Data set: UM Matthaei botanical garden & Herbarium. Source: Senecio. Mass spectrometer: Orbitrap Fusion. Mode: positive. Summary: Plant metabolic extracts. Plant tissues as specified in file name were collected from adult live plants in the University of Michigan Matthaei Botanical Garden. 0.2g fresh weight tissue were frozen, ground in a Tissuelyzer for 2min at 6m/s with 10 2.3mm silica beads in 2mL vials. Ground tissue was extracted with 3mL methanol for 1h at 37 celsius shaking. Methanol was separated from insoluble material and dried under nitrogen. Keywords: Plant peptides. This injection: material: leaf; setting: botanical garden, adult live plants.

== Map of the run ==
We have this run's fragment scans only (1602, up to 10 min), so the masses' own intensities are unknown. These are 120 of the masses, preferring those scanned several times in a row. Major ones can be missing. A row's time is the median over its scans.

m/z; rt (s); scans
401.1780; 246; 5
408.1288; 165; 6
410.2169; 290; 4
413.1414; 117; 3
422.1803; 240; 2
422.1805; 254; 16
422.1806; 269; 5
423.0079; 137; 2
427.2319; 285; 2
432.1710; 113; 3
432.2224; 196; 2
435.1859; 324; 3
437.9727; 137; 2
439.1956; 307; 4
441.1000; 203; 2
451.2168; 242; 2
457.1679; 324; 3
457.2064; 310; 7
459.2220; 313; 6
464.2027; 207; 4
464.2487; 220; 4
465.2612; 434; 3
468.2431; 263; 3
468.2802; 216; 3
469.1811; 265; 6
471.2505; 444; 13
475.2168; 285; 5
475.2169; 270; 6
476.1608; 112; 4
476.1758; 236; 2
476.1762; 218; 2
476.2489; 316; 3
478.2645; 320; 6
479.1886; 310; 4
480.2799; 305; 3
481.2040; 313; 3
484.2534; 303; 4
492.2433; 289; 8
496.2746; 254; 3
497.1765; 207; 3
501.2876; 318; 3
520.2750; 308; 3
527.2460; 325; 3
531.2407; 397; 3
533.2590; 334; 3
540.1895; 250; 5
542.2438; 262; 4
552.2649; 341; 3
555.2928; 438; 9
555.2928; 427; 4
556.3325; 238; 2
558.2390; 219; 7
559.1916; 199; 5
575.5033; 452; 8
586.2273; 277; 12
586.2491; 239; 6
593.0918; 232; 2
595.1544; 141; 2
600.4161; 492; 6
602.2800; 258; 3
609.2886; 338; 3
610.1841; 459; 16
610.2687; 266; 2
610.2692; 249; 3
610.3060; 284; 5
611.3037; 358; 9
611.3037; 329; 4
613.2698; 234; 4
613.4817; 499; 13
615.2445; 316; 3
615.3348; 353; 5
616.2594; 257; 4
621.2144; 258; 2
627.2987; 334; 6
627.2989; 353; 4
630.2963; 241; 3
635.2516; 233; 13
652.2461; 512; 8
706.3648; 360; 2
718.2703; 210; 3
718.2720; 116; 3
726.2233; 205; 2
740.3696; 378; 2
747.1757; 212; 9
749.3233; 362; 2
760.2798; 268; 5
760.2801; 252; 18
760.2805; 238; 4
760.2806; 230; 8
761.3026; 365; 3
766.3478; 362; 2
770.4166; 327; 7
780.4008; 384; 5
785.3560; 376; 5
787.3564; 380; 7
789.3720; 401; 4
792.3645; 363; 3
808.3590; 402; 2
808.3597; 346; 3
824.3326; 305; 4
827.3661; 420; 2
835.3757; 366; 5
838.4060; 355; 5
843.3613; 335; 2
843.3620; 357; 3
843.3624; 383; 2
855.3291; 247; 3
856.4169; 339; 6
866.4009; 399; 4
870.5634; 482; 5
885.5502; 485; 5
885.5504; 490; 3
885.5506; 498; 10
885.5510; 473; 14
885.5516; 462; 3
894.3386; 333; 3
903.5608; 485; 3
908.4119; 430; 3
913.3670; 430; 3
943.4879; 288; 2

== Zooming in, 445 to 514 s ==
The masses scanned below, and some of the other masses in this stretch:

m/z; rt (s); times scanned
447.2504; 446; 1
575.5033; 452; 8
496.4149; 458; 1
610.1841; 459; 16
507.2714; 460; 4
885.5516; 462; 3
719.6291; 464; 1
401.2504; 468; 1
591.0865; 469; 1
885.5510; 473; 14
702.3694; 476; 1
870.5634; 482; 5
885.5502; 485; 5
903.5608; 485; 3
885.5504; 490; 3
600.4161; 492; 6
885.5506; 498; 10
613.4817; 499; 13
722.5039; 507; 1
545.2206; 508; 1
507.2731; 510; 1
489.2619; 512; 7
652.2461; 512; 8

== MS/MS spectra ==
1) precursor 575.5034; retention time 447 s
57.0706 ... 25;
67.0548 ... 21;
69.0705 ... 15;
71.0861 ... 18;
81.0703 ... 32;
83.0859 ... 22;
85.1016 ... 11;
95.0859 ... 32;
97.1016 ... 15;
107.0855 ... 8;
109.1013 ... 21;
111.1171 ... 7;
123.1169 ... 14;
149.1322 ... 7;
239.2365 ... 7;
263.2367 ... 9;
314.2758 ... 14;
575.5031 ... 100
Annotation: Ion C37H67O4+, likely [M+H-H2O]+ of C37H68O5; structure open. Confidence 0.93. Likely class: Glycerolipids.
Peak formulas, by exact mass:
  m/z 575.5031 C37H67O4+ precursor
  m/z 263.2367 C18H31O+
  m/z 239.2365 C16H31O+
  m/z 149.1322 C11H17+
  m/z 123.1169 C9H15+
  m/z 111.1171 C8H15+
  m/z 109.1013 C8H13+
  m/z 107.0855 C8H11+
  m/z 97.1016 C7H13+
  m/z 95.0859 C7H11+
  m/z 85.1016 C6H13+
  m/z 83.0859 C6H11+
  m/z 81.0703 C6H9+
  m/z 71.0861 C5H11+
  m/z 69.0705 C5H9+
  m/z 67.0548 C5H7+
  m/z 57.0706 C4H9+

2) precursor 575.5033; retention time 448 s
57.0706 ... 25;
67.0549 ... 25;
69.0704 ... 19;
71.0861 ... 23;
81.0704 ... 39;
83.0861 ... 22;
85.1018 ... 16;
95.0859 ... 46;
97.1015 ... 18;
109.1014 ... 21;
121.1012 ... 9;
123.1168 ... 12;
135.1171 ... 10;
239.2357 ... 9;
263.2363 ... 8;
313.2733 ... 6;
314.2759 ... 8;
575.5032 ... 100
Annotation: Ion C37H67O4+, likely [M+H-H2O]+ of C37H68O5; structure open. Confidence 0.94. Likely class: Glycerolipids.
Peak formulas, by exact mass:
  m/z 575.5032 C37H67O4+ precursor
  m/z 313.2733 C19H37O3+
  m/z 263.2363 C18H31O+
  m/z 135.1171 C10H15+
  m/z 123.1168 C9H15+
  m/z 121.1012 C9H13+
  m/z 109.1014 C8H13+
  m/z 97.1015 C7H13+
  m/z 95.0859 C7H11+
  m/z 85.1018 C6H13+
  m/z 83.0861 C6H11+
  m/z 81.0704 C6H9+
  m/z 71.0861 C5H11+
  m/z 69.0704 C5H9+
  m/z 67.0549 C5H7+
  m/z 57.0706 C4H9+

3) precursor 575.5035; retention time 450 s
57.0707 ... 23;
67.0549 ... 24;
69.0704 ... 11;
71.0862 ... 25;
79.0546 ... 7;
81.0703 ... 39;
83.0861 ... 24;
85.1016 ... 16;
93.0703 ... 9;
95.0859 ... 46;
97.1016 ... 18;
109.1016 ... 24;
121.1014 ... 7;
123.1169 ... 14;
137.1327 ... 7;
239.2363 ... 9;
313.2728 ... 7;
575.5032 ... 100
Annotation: Ion C37H67O4+, likely [M+H-H2O]+ of C37H68O5; structure open. Confidence 0.94. Likely class: Glycerolipids.
Peak formulas, by exact mass:
  m/z 575.5032 C37H67O4+ precursor
  m/z 313.2728 C19H37O3+
  m/z 239.2363 C16H31O+
  m/z 137.1327 C10H17+
  m/z 123.1169 C9H15+
  m/z 121.1014 C9H13+
  m/z 109.1016 C8H13+
  m/z 97.1016 C7H13+
  m/z 95.0859 C7H11+
  m/z 93.0703 C7H9+
  m/z 85.1016 C6H13+
  m/z 83.0861 C6H11+
  m/z 81.0703 C6H9+
  m/z 79.0546 C6H7+
  m/z 71.0862 C5H11+
  m/z 69.0704 C5H9+
  m/z 67.0549 C5H7+
  m/z 57.0707 C4H9+

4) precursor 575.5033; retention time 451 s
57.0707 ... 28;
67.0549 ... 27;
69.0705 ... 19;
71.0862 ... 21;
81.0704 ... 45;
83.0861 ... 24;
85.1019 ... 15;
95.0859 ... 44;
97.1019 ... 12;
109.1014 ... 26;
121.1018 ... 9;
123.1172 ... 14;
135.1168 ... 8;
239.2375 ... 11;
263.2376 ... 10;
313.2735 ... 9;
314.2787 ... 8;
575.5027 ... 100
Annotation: Ion C37H67O4+, likely [M+H-H2O]+ of C37H68O5; structure open. Confidence 0.94.
Peak formulas, by exact mass:
  m/z 575.5027 C37H67O4+ precursor
  m/z 313.2735 C19H37O3+
  m/z 263.2376 C18H31O+
  m/z 239.2375 C16H31O+
  m/z 135.1168 C10H15+
  m/z 123.1172 C9H15+
  m/z 121.1018 C9H13+
  m/z 109.1014 C8H13+
  m/z 97.1019 C7H13+
  m/z 95.0859 C7H11+
  m/z 85.1019 C6H13+
  m/z 83.0861 C6H11+
  m/z 81.0704 C6H9+
  m/z 71.0862 C5H11+
  m/z 69.0705 C5H9+
  m/z 67.0549 C5H7+
  m/z 57.0707 C4H9+

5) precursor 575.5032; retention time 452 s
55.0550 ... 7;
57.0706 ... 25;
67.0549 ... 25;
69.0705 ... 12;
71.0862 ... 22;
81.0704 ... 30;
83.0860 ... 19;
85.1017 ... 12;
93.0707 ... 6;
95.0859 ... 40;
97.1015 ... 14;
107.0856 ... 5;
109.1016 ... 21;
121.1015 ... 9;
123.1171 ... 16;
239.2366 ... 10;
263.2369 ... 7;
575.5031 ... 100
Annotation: Ion C37H67O4+, likely [M+H-H2O]+ of C37H68O5; structure open. Confidence 0.94. Likely class: Glycerolipids.
Peak formulas, by exact mass:
  m/z 575.5031 C37H67O4+ precursor
  m/z 263.2369 C18H31O+
  m/z 239.2366 C16H31O+
  m/z 123.1171 C9H15+
  m/z 121.1015 C9H13+
  m/z 109.1016 C8H13+
  m/z 107.0856 C8H11+
  m/z 97.1015 C7H13+
  m/z 95.0859 C7H11+
  m/z 93.0707 C7H9+
  m/z 85.1017 C6H13+
  m/z 83.0860 C6H11+
  m/z 81.0704 C6H9+
  m/z 71.0862 C5H11+
  m/z 69.0705 C5H9+
  m/z 67.0549 C5H7+
  m/z 57.0706 C4H9+
  m/z 55.0550 C4H7+

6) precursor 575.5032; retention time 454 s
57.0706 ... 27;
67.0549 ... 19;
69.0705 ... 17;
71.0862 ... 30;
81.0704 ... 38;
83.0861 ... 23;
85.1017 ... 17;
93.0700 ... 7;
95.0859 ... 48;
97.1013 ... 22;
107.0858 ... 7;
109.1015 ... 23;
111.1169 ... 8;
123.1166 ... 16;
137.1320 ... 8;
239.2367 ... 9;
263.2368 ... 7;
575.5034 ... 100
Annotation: Ion C37H67O4+, likely [M+H-H2O]+ of C37H68O5; structure open. Confidence 0.95. Likely class: Glycerolipids.
Peak formulas, by exact mass:
  m/z 575.5034 C37H67O4+ precursor
  m/z 263.2368 C18H31O+
  m/z 239.2367 C16H31O+
  m/z 137.1320 C10H17+
  m/z 123.1166 C9H15+
  m/z 111.1169 C8H15+
  m/z 109.1015 C8H13+
  m/z 107.0858 C8H11+
  m/z 97.1013 C7H13+
  m/z 95.0859 C7H11+
  m/z 93.0700 C7H9+
  m/z 85.1017 C6H13+
  m/z 83.0861 C6H11+
  m/z 81.0704 C6H9+
  m/z 71.0862 C5H11+
  m/z 69.0705 C5H9+
  m/z 67.0549 C5H7+
  m/z 57.0706 C4H9+

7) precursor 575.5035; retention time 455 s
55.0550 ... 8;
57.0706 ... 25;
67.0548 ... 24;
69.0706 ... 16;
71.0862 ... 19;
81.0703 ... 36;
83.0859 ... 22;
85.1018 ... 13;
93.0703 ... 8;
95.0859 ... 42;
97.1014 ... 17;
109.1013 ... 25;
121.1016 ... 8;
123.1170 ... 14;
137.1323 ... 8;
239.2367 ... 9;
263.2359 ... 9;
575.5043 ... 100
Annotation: Ion C37H67O4+, likely [M+H-H2O]+ of C37H68O5; structure open. Confidence 0.94. Likely class: Glycerolipids.
Peak formulas, by exact mass:
  m/z 575.5043 C37H67O4+ precursor
  m/z 263.2359 C18H31O+
  m/z 239.2367 C16H31O+
  m/z 137.1323 C10H17+
  m/z 123.1170 C9H15+
  m/z 121.1016 C9H13+
  m/z 109.1013 C8H13+
  m/z 97.1014 C7H13+
  m/z 95.0859 C7H11+
  m/z 93.0703 C7H9+
  m/z 85.1018 C6H13+
  m/z 83.0859 C6H11+
  m/z 81.0703 C6H9+
  m/z 71.0862 C5H11+
  m/z 69.0706 C5H9+
  m/z 67.0548 C5H7+
  m/z 57.0706 C4H9+
  m/z 55.0550 C4H7+

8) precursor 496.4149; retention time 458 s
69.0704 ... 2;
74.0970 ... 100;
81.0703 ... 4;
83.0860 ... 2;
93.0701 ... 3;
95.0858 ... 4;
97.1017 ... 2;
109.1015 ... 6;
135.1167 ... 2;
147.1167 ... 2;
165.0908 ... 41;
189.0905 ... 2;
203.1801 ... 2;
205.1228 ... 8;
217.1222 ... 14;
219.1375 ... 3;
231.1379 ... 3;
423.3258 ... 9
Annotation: The ion is best explained as C33H54NO2+.
Peak formulas, by exact mass:
  m/z 423.3258 C29H43O2+ loss of C4H11N
  m/z 217.1222 C14H17O2+
  m/z 205.1228 C13H17O2+
  m/z 165.0908 C10H13O2+
  m/z 109.1015 C8H13+
  m/z 81.0703 C6H9+
  m/z 74.0970 C4H12N+

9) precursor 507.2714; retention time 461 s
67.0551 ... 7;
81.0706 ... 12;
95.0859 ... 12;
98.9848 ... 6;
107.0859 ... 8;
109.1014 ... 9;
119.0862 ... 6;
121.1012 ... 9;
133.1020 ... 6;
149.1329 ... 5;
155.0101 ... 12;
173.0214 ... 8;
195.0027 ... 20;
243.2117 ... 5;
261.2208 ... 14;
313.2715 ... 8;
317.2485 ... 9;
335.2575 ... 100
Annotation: Likely the lipid LPG 18:3 (C24H43O9P, [M+H]+). Confidence 0.79.
Peak formulas, by exact mass:
  m/z 335.2575 C21H35O3+
  m/z 317.2485 C21H33O2+
  m/z 261.2208 C18H29O+
  m/z 243.2117 C18H27+
  m/z 173.0214 C3H10O6P+
  m/z 155.0101 C3H8O5P+
  m/z 149.1329 C11H17+
  m/z 133.1020 C10H13+
  m/z 121.1012 C9H13+
  m/z 119.0862 C9H11+
  m/z 109.1014 C8H13+
  m/z 107.0859 C8H11+
  m/z 98.9848 H4O4P+
  m/z 95.0859 C7H11+
  m/z 81.0706 C6H9+
  m/z 67.0551 C5H7+

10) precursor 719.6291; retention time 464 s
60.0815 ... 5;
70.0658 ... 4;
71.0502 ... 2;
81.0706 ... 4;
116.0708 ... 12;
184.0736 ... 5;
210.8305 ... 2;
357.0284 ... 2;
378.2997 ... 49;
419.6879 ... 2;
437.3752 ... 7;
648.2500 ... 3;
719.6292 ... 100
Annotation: Tentative formulas, best first: C44H83N2O5+ 0.52. If C44H83N2O5+: assigned product ions: 437.3752 C26H49N2O3+, 378.2997 C23H40NO3+, 116.0708 C5H10NO2+, 81.0706 C6H9+, 71.0502 C4H7O+, 70.0658 C4H8N+, 60.0815 C3H10N+.

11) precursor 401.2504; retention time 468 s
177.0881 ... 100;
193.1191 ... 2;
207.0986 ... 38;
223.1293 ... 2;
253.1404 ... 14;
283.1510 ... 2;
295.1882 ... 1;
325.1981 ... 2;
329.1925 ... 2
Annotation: Tentative formulas, best first: C19H38NaO7+ 0.30.

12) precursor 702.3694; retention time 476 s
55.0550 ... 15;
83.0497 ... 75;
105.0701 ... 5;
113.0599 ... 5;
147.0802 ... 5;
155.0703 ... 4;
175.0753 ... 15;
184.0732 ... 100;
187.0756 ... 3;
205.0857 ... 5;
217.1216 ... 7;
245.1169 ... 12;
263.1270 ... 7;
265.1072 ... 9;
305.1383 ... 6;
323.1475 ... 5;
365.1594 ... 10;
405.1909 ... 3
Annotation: Tentative formulas, best first: C34H56NO14+ 0.56. Top candidate: [M+NH4]+ of C34H52O14. If C34H56NO14+: assigned ions: 365.1594 C19H25O7+, 323.1475 C17H23O6+, 305.1383 C17H21O5+, 265.1072 C14H17O5+, 263.1270 C15H19O4+, 245.1169 C15H17O3+, 217.1216 C14H17O2+, 205.0857 C12H13O3+, 175.0753 C11H11O2+, 147.0802 C10H11O+, 113.0599 C6H9O2+, 105.0701 C8H9+, 83.0497 C5H7O+, 55.0550 C4H7+.

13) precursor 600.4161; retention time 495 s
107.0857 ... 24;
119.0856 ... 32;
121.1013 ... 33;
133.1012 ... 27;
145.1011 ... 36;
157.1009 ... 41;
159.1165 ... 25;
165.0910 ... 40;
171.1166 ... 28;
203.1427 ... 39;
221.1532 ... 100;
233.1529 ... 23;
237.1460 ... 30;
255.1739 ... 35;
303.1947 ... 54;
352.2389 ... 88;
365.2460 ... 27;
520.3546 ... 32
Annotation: Small ions: 171.1166 C13H15+, 159.1165 C12H15+, 157.1009 C12H13+, 145.1011 C11H13+, 133.1012 C10H13+, 121.1013 C9H13+, 119.0856 C9H11+, 107.0857 C8H11+.

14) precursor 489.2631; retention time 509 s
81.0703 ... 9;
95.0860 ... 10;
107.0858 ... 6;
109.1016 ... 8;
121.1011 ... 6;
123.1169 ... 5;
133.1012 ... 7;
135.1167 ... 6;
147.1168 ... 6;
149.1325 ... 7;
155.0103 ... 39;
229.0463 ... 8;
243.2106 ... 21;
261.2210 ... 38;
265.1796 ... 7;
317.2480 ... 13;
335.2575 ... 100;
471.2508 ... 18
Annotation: Tentative composition C24H42O8P+. Confidence 0.79.
Peak formulas, by exact mass:
  m/z 471.2508 C24H40O7P+ loss of H2O
  m/z 335.2575 C21H35O3+
  m/z 317.2480 C21H33O2+
  m/z 265.1796 C16H25O3+
  m/z 261.2210 C18H29O+
  m/z 243.2106 C18H27+
  m/z 229.0463 C6H14O7P+
  m/z 155.0103 C3H8O5P+
  m/z 149.1325 C11H17+
  m/z 147.1168 C11H15+
  m/z 135.1167 C10H15+
  m/z 133.1012 C10H13+
  m/z 123.1169 C9H15+
  m/z 121.1011 C9H13+
  m/z 109.1016 C8H13+
  m/z 107.0858 C8H11+
  m/z 95.0860 C7H11+
  m/z 81.0703 C6H9+

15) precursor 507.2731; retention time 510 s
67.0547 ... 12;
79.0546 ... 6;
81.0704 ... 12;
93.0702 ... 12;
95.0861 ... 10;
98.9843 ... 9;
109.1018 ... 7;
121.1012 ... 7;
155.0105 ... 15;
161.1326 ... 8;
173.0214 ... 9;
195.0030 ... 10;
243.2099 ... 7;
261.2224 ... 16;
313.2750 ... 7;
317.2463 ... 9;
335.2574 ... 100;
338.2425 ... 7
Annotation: Likely the lipid LPG 18:3 (C24H43O9P, [M+H]+). Confidence 0.78.
Peak formulas, by exact mass:
  m/z 335.2574 C21H35O3+
  m/z 317.2463 C21H33O2+
  m/z 313.2750 C19H37O3+
  m/z 261.2224 C18H29O+
  m/z 243.2099 C18H27+
  m/z 173.0214 C3H10O6P+
  m/z 161.1326 C12H17+
  m/z 155.0105 C3H8O5P+
  m/z 121.1012 C9H13+
  m/z 109.1018 C8H13+
  m/z 98.9843 H4O4P+
  m/z 95.0861 C7H11+
  m/z 93.0702 C7H9+
  m/z 81.0704 C6H9+
  m/z 79.0546 C6H7+
  m/z 67.0547 C5H7+

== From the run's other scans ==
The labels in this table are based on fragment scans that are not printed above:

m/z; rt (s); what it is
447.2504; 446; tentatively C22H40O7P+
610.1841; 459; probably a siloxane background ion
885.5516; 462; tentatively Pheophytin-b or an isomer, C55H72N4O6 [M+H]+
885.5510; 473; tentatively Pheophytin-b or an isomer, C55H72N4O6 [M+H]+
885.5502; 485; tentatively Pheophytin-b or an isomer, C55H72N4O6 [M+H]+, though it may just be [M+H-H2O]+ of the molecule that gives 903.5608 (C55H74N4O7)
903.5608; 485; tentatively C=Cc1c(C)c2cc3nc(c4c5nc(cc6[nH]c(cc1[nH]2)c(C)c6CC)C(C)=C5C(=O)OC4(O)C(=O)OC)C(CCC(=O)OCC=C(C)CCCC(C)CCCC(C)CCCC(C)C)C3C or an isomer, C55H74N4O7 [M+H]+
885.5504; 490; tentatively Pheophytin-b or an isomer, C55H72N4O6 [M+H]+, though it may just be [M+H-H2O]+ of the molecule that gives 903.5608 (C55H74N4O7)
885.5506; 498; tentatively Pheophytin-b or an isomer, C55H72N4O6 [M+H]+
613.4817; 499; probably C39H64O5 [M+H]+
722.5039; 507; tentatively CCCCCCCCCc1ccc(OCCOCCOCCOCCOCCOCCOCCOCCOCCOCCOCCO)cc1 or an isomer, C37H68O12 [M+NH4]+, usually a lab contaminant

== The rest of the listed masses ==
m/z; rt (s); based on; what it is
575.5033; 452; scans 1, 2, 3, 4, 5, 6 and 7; probably C37H68O5 [M+H-H2O]+
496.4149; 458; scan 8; C33H54NO2+
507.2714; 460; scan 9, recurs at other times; likely LPG 18:3, C24H43O9P [M+H]+ (perhaps background, or a peak's tail)
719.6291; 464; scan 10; no label
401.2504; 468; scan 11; no label
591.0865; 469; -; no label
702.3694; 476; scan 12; no label
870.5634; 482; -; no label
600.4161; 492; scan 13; no label
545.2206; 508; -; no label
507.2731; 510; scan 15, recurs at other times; likely LPG 18:3, C24H43O9P [M+H]+ (perhaps background, or a peak's tail)
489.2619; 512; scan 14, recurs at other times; tentatively C24H42O8P+ (perhaps background, or a peak's tail)
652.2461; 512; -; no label